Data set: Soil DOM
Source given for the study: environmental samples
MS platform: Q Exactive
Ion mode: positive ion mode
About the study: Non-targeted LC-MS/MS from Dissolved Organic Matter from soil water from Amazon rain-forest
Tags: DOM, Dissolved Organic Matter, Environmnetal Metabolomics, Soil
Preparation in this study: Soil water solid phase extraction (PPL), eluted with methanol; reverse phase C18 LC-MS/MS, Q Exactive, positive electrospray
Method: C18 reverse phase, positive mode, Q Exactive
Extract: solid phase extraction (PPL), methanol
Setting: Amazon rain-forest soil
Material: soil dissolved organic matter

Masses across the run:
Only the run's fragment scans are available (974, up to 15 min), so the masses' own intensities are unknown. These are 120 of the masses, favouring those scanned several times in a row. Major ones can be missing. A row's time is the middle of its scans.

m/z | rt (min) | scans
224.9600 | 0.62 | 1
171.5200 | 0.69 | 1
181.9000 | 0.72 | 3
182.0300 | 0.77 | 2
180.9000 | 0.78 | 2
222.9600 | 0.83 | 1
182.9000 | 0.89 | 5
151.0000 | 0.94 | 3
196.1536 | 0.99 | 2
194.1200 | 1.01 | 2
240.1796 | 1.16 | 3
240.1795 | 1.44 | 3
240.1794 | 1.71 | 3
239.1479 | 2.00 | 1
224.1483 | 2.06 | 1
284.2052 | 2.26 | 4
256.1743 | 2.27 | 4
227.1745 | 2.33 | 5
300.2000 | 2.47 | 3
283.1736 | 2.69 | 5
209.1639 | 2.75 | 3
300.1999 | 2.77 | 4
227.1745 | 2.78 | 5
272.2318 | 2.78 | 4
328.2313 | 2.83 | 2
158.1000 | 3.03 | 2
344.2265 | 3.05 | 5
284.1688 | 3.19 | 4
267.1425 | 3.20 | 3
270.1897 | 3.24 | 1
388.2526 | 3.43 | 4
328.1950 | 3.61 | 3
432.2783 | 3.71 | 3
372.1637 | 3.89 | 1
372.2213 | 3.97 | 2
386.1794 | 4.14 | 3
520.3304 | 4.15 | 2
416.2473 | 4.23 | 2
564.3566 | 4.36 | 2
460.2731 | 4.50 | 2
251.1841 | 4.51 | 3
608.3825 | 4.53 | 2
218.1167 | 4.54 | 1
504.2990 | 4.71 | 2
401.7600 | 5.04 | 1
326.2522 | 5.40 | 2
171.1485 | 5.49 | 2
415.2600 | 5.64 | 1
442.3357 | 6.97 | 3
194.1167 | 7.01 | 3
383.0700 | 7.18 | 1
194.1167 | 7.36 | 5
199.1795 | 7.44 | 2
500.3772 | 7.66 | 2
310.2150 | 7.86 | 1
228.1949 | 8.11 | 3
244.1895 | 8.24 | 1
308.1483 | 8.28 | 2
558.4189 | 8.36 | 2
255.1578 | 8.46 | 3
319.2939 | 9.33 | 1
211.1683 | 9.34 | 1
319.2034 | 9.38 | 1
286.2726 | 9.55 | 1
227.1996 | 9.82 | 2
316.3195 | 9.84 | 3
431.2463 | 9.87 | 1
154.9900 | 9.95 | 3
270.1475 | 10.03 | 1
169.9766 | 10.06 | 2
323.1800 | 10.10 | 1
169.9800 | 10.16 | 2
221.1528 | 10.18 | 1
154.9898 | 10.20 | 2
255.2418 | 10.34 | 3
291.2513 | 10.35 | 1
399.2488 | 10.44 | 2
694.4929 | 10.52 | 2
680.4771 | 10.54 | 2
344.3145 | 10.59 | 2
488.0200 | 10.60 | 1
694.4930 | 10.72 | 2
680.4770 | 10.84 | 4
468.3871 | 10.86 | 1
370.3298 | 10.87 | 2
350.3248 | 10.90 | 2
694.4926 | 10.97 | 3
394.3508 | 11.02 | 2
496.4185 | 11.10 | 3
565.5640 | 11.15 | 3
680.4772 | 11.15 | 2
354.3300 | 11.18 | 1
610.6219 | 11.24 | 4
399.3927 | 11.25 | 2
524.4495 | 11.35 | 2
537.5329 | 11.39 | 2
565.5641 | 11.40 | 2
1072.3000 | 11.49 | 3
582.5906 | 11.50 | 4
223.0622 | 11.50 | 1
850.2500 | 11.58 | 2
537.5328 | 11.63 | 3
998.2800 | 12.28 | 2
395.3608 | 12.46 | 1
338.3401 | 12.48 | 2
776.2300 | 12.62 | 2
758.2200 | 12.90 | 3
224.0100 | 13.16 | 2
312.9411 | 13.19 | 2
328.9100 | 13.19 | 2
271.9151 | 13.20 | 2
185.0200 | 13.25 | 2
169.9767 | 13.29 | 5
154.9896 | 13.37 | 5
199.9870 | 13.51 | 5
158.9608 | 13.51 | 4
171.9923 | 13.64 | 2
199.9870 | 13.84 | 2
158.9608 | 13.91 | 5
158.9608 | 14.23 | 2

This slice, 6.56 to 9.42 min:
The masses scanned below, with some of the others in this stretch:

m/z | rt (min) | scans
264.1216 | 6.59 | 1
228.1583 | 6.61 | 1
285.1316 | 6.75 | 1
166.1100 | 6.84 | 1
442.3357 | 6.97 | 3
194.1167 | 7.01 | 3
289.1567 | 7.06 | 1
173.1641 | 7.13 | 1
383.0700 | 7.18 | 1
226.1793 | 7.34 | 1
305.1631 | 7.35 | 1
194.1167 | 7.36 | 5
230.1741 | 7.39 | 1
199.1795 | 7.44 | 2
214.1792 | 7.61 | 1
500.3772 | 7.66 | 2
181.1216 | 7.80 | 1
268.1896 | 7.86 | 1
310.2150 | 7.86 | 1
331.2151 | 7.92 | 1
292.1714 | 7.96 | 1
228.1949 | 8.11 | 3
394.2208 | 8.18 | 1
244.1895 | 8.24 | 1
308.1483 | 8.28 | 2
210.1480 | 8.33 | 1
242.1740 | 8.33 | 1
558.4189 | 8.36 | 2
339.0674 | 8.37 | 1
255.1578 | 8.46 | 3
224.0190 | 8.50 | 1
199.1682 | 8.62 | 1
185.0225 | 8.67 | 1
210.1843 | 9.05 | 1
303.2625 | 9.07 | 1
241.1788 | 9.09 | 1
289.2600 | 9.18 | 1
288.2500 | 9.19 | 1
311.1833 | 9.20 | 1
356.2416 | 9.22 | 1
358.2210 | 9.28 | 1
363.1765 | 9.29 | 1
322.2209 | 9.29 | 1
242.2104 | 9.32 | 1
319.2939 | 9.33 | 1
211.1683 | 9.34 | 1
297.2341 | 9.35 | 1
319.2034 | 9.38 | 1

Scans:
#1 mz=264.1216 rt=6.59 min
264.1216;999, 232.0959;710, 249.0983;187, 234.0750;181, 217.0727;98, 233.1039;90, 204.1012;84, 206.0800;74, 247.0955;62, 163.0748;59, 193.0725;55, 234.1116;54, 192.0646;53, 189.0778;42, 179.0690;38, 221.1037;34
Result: Ion formula C14H18NO4+; adduct and structure open.
Annotated peaks:
  163.0748 = C10H11O2+ (loss of C4H7NO2)
  179.0690 = C10H11O3+ (loss of C4H7NO)
  192.0646 = C10H10NO3+ (loss of C4H8O)
  204.1012 = C12H14NO2+ (loss of C2H4O2)
  206.0800 = C11H12NO3+ (loss of C3H6O)
  217.0727 = C12H11NO3+•
  232.0959 = C13H14NO3+ (loss of CH4O)
  233.1039 = C13H15NO3+•
  234.0750 = C12H12NO4+ (loss of C2H6)
  234.1116 = C13H16NO3+ (loss of CH2O)
  247.0955 = C14H15O4+ (loss of NH3)
  249.0983 = C13H15NO4+•
  264.1216 = precursor

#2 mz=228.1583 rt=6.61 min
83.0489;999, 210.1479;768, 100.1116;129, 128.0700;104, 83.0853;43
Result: C12H22NO3+; most likely C12H21NO3 as [M+H]+. No structure assigned.
Annotated peaks:
  83.0489 = C5H7O+ (loss of C7H15NO2)
  83.0853 = C6H11+ (loss of C6H11NO3)
  100.1116 = C6H14N+ (loss of C6H8O3)
  128.0700 = C6H10NO2+ (loss of C6H12O)
  210.1479 = C12H20NO2+ (loss of H2O)

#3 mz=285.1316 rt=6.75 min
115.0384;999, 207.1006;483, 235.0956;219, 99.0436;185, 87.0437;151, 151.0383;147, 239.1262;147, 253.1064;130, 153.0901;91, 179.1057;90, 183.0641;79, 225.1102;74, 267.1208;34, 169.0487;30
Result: C14H21O6+; most likely C14H20O6 as [M+H]+. No structure assigned.
Annotated peaks:
  87.0437 = C4H7O2+ (loss of C10H14O4)
  99.0436 = C5H7O2+ (loss of C9H14O4)
  115.0384 = C5H7O3+ (loss of C9H14O3)
  151.0383 = C8H7O3+ (loss of C6H14O3)
  153.0901 = C9H13O2+ (loss of C5H8O4)
  179.1057 = C11H15O2+ (loss of C3H6O4)
  183.0641 = C9H11O4+ (loss of C5H10O2)
  207.1006 = C12H15O3+ (loss of C2H6O3)
  235.0956 = C13H15O4+
  239.1262 = C13H19O4+ (loss of CH2O2)
  253.1064 = C13H17O5+ (loss of CH4O)

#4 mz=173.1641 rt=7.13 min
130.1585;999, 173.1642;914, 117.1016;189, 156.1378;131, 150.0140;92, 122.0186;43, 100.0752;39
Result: C9H21N2O+; most likely C9H20N2O as [M+H]+. No structure assigned. Class: Organic carbonic acids and derivatives.
Ranked candidates for C9H20N2O [M+H]+:
  1,1-dibutylurea, CCCCN(CCCC)C(N)=O 0.46
  other 0.54
Annotated peaks:
  117.1016 = C5H13N2O+ (loss of C4H8)
  130.1585 = C8H20N+ (loss of HNCO)
  156.1378 = C9H18NO+ (loss of NH3)
  173.1642 = precursor

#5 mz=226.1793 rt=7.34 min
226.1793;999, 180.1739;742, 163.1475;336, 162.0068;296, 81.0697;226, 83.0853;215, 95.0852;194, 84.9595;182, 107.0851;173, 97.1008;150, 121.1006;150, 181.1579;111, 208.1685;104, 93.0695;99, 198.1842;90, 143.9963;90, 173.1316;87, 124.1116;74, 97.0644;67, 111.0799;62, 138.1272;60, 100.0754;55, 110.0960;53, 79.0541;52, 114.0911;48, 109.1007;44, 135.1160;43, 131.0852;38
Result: Ion formula C13H24NO2+; adduct and structure open.
Ranked candidates:
  13-amino-13-oxotridecanoic acid, NC(=O)CCCCCCCCCCCC(=O)O as [M+H-H2O]+ (in silico) 0.07
  12-cyanododecanoic acid, N#CCCCCCCCCCCCC(=O)O as [M+H]+ 0.04
  other 0.89
Annotated peaks:
  79.0541 = C6H7+ (loss of C7H17NO2)
  81.0697 = C6H9+ (loss of C7H15NO2)
  83.0853 = C6H11+ (loss of C7H13NO2)
  93.0695 = C7H9+ (loss of C6H15NO2)
  95.0852 = C7H11+ (loss of C6H13NO2)
  97.0644 = C6H9O+ (loss of C7H15NO)
  97.1008 = C7H13+ (loss of C6H11NO2)
  100.0754 = C5H10NO+ (loss of C8H14O)
  107.0851 = C8H11+ (loss of C5H13NO2)
  109.1007 = C8H13+ (loss of C5H11NO2)
  110.0960 = C7H12N+ (loss of C6H12O2)
  111.0799 = C7H11O+ (loss of C6H13NO)
  114.0911 = C6H12NO+ (loss of C7H12O)
  121.1006 = C9H13+ (loss of C4H11NO2)
  124.1116 = C8H14N+ (loss of C5H10O2)
  131.0852 = C10H11+
  135.1160 = C10H15+ (loss of C3H9NO2)
  138.1272 = C9H16N+ (loss of C4H8O2)
  163.1475 = C12H19+ (loss of CH5NO2)
  173.1316 = C13H17+ (loss of 2 H2O + NH3)
  180.1739 = C12H22N+ (loss of CH2O2)
  181.1579 = C12H21O+ (loss of CH3NO)
  198.1842 = C12H24NO+ (loss of CO)
  208.1685 = C13H22NO+ (loss of H2O)
  226.1793 = precursor

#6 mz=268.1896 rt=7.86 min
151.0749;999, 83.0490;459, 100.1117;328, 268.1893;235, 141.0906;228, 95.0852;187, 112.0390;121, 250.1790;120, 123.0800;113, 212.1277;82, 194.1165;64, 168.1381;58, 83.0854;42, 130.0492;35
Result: C15H26NO3+; most likely C15H25NO3 as [M+H]+. No structure assigned.
Ranked candidates for C15H25NO3 [M+H]+:
  CC(C)=CC(=O)CC(C)(O)C(=O)NC1CCCCC1 (in silico) 0.12
  other 0.88
Annotated peaks:
  83.0490 = C5H7O+ (loss of C10H19NO2)
  83.0854 = C6H11+ (loss of C9H15NO3)
  95.0852 = C7H11+ (loss of C8H15NO3)
  100.1117 = C6H14N+ (loss of C9H12O3)
  112.0390 = C5H6NO2+ (loss of C10H20O)
  123.0800 = C8H11O+ (loss of C7H15NO2)
  141.0906 = C8H13O2+ (loss of C7H13NO)
  151.0749 = C9H11O2+ (loss of C6H15NO)
  168.1381 = C10H18NO+ (loss of C5H8O2)
  194.1165 = C11H16NO2+ (loss of C4H10O)
  212.1277 = C11H18NO3+ (loss of C4H8)
  250.1790 = C15H24NO2+ (loss of H2O)
  268.1893 = precursor

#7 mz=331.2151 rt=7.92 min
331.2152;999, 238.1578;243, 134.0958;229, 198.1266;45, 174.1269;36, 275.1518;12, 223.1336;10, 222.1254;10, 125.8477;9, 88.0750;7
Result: C23H27N2+; most likely C23H26N2 as [M+H]+. No structure assigned.
Annotated peaks:
  134.0958 = C9H12N+ (loss of C14H15N)
  174.1269 = C12H16N+ (loss of C11H11N)
  198.1266 = C14H16N+ (loss of C9H11N)
  238.1578 = C17H20N+ (loss of C6H7N)
  331.2152 = precursor

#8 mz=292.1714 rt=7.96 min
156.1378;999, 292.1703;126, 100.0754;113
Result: Ion C17H26NOS+; neutral C17H25NOS, RDBE 6; structure open.
Annotated peaks:
  100.0754 = C5H10NO+ (loss of C12H16S)
  156.1378 = C9H18NO+ (loss of C8H8S)
  292.1703 = precursor

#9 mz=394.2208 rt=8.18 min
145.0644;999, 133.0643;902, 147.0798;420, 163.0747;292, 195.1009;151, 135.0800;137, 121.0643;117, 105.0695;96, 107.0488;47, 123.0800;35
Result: Ion formula C21H32NO6+; adduct and structure open.
Annotated peaks:
  105.0695 = C8H9+
  107.0488 = C7H7O+
  121.0643 = C8H9O+
  133.0643 = C9H9O+
  135.0800 = C9H11O+
  145.0644 = C10H9O+
  147.0798 = C10H11O+
  163.0747 = C10H11O2+
  195.1009 = C11H15O3+ (loss of C10H17NO3)

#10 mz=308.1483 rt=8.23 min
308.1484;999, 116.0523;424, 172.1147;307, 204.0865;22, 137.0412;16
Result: Candidate ion formulas, none certain: C17H26NS2+, score 0.81. The first would be C17H25NS2 as [M+H]+. If C17H26NS2+: fragment formulas: 204.0865 C9H18NS2+, 172.1147 C9H18NS+, 116.0523 C5H10NS+. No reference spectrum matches.

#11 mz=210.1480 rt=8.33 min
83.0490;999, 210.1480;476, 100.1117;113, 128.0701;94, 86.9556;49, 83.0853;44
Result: Ion formula C12H20NO2+; adduct and structure open.
Annotated peaks:
  83.0490 = C5H7O+ (loss of C7H13NO)
  83.0853 = C6H11+ (loss of C6H9NO2)
  100.1117 = C6H14N+ (loss of C6H6O2)
  128.0701 = C6H10NO2+ (loss of C6H10)
  210.1480 = precursor

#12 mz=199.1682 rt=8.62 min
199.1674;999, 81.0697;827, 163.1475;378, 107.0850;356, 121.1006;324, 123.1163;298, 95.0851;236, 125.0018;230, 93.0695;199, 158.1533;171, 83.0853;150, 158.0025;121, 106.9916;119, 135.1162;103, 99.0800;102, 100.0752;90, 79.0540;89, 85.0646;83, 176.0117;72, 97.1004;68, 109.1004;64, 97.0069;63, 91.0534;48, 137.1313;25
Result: Ion formula C12H23O2+; adduct and structure open.
Annotated peaks:
  79.0540 = C6H7+
  81.0697 = C6H9+ (loss of C6H14O2)
  83.0853 = C6H11+ (loss of C6H12O2)
  85.0646 = C5H9O+ (loss of C7H14O)
  91.0534 = C7H7+
  93.0695 = C7H9+
  95.0851 = C7H11+ (loss of C5H12O2)
  97.1004 = C7H13+ (loss of C5H10O2)
  99.0800 = C6H11O+ (loss of C6H12O)
  107.0850 = C8H11+
  109.1004 = C8H13+ (loss of C4H10O2)
  121.1006 = C9H13+
  123.1163 = C9H15+ (loss of C3H8O2)
  135.1162 = C10H15+
  163.1475 = C12H19+ (loss of 2 H2O)
  199.1674 = precursor

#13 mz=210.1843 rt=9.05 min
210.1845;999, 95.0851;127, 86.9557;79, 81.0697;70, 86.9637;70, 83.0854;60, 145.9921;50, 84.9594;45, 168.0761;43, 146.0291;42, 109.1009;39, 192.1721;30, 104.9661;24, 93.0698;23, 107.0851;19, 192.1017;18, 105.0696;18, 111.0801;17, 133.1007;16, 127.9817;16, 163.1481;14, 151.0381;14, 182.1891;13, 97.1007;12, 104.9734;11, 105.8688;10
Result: Best ion formula, uncertain: C13H24NO+. A better scan would help confirm this.

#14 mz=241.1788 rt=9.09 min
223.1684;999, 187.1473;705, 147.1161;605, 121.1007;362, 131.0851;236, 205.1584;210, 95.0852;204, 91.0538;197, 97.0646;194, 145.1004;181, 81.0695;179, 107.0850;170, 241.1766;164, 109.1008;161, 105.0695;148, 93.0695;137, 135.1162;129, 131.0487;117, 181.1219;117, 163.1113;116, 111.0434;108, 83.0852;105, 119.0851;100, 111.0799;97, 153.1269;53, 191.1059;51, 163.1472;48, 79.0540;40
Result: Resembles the [M+H]+ spectrum of FA 18:2;O (m/z 297.2424); the precursor differs by -C4H8. So [M+H]+ of C14H24O3. Treat the relationship as a lead only.
Annotated peaks:
  79.0540 = C6H7+ (loss of C8H18O3)
  81.0695 = C6H9+ (loss of C8H16O3)
  83.0852 = C6H11+ (loss of C8H14O3)
  91.0538 = C7H7+
  93.0695 = C7H9+ (loss of C7H16O3)
  95.0852 = C7H11+ (loss of C7H14O3)
  97.0646 = C6H9O+ (loss of C8H16O2)
  105.0695 = C8H9+
  107.0850 = C8H11+ (loss of C6H14O3)
  109.1008 = C8H13+ (loss of C6H12O3)
  111.0799 = C7H11O+ (loss of C7H14O2)
  119.0851 = C9H11+
  121.1007 = C9H13+ (loss of C5H12O3)
  131.0851 = C10H11+
  135.1162 = C10H15+ (loss of C4H10O3)
  145.1004 = C11H13+
  147.1161 = C11H15+
  153.1269 = C10H17O+ (loss of C4H8O2)
  163.1113 = C11H15O+
  163.1472 = C12H19+ (loss of C2H6O3)
  187.1473 = C14H19+ (loss of 3 H2O)
  205.1584 = C14H21O+ (loss of 2 H2O)
  223.1684 = C14H23O2+ (loss of H2O)
  241.1766 = precursor

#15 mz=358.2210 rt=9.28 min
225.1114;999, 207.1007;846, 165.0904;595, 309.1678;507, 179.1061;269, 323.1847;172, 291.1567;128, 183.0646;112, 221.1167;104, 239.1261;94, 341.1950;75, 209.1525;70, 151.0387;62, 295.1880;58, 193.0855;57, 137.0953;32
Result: C18H32NO6+; most likely C18H28O6 as [M+NH4]+. No structure assigned.
Annotated peaks:
  151.0387 = C8H7O3+
  165.0904 = C10H13O2+ (loss of C8H19NO4)
  179.1061 = C11H15O2+ (loss of C7H17NO4)
  183.0646 = C9H11O4+ (loss of C9H21NO2)
  193.0855 = C11H13O3+
  209.1525 = C13H21O2+ (loss of C5H11NO4)
  225.1114 = C12H17O4+ (loss of C6H15NO2)
  239.1261 = C13H19O4+ (loss of C5H13NO2)
  291.1567 = C17H23O4+
  295.1880 = C17H27O4+ (loss of CH5NO2)
  309.1678 = C17H25O5+
  323.1847 = C18H27O5+ (loss of H2O + NH3)
  341.1950 = C18H29O6+ (loss of NH3)

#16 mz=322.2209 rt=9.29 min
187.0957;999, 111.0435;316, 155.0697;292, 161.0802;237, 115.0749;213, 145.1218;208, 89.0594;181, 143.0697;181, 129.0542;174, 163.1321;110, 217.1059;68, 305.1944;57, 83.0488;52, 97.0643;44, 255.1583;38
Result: Ion formula C15H32NO6+; adduct and structure open.
Annotated peaks:
  83.0488 = C5H7O+
  89.0594 = C4H9O2+
  97.0643 = C6H9O+
  111.0435 = C6H7O2+
  115.0749 = C6H11O2+
  129.0542 = C6H9O3+
  143.0697 = C7H11O3+
  145.1218 = C8H17O2+ (loss of C7H15NO4)
  155.0697 = C8H11O3+
  161.0802 = C7H13O4+ (loss of C8H19NO2)
  163.1321 = C8H19O3+ (loss of C7H13NO3)
  305.1944 = C15H29O6+ (loss of NH3)

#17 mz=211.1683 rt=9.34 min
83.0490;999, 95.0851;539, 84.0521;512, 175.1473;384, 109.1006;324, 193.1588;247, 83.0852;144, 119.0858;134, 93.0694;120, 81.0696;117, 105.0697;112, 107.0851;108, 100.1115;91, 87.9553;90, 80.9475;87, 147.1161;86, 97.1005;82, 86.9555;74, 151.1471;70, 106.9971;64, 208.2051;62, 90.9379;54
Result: C13H23O2+; most likely C13H22O2 as [M+H]+. No structure assigned.
Ranked candidates for C13H22O2 [M+H]+:
  (3,5-dimethylcyclohexyl) 3-methylbut-2-enoate, CC(C)=CC(=O)OC1CC(C)CC(C)C1 0.20
  [(E)-oct-2-enyl] (E)-2-methylbut-2-enoate, CC=C(C)C(=O)OCC=CCCCCC 0.04
  cyclotridecane-1,2-dione, O=C1CCCCCCCCCCCC1=O 0.03
  other 0.73
Annotated peaks:
  81.0696 = C6H9+ (loss of C7H14O2)
  83.0490 = C5H7O+ (loss of C8H16O)
  83.0852 = C6H11+ (loss of C7H12O2)
  93.0694 = C7H9+ (loss of C6H14O2)
  95.0851 = C7H11+ (loss of C6H12O2)
  97.1005 = C7H13+ (loss of C6H10O2)
  105.0697 = C8H9+
  107.0851 = C8H11+ (loss of C5H12O2)
  109.1006 = C8H13+ (loss of C5H10O2)
  147.1161 = C11H15+
  151.1471 = C11H19+ (loss of C2H4O2)
  175.1473 = C13H19+ (loss of 2 H2O)
  193.1588 = C13H21O+ (loss of H2O)

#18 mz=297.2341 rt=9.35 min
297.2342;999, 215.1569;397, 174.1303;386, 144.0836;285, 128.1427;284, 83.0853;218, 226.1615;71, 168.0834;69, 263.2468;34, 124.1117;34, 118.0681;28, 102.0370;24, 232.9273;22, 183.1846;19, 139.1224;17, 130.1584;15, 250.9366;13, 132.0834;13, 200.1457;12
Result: By mass alone: 128.1427 C8H18N+, 124.1117 C8H14N+, 83.0853 C6H11+. Candidate ion formulas, none certain: C17H33N2S+, score 0.44. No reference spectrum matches.

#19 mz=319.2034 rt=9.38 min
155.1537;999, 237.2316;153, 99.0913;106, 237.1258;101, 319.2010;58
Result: By mass alone: 155.1537 C9H19N2+, 99.0913 C5H11N2+. Candidate ion formulas, none certain: C15H31N2O3S+, score 0.44. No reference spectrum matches.

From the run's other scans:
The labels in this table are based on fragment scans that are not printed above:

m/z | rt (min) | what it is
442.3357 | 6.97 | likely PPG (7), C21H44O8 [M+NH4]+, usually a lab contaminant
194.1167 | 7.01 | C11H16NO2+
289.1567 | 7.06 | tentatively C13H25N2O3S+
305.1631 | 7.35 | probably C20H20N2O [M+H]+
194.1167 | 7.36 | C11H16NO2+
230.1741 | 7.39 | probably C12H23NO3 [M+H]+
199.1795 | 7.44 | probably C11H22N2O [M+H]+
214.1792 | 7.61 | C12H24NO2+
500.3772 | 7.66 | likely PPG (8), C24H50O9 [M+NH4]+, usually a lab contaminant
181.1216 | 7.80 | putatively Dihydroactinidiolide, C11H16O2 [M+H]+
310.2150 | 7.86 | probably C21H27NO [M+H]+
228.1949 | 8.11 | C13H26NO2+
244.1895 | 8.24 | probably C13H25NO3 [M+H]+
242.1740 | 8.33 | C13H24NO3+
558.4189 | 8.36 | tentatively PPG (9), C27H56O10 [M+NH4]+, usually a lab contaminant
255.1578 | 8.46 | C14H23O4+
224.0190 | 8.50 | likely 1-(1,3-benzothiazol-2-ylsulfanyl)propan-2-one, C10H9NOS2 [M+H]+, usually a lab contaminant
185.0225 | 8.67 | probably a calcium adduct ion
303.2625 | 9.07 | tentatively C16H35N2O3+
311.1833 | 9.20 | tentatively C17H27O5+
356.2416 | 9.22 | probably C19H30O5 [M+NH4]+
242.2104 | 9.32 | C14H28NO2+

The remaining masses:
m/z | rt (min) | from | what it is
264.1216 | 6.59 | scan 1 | C14H18NO4+
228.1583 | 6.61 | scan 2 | probably C12H21NO3 [M+H]+
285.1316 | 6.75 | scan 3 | probably C14H20O6 [M+H]+
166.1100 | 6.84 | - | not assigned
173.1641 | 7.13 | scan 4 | probably C9H20N2O [M+H]+
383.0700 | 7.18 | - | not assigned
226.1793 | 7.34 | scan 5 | C13H24NO2+
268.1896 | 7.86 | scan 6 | probably C15H25NO3 [M+H]+
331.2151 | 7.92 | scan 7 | probably C23H26N2 [M+H]+
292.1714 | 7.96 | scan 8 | C17H26NOS+
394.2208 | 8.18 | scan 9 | C21H32NO6+
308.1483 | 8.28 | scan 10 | not assigned
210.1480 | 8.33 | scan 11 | C12H20NO2+
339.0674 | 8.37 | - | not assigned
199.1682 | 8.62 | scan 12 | C12H23O2+
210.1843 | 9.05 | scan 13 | tentatively C13H24NO+
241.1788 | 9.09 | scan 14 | probably C14H24O3 [M+H]+
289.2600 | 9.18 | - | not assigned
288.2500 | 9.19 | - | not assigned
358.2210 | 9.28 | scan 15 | probably C18H28O6 [M+NH4]+
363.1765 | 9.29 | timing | probably [M+Na]+ of the molecule that gives 358.2210 (C18H28O6)
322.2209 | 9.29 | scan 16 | C15H32NO6+
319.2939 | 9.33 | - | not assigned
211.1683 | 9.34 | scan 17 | probably C13H22O2 [M+H]+
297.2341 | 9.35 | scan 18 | not assigned
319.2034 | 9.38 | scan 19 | not assigned

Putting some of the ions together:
- At 9.28 min, 2 masses probably come from one molecule, C18H28O6: 358.2210 [M+NH4]+ and 363.1765 [M+Na]+.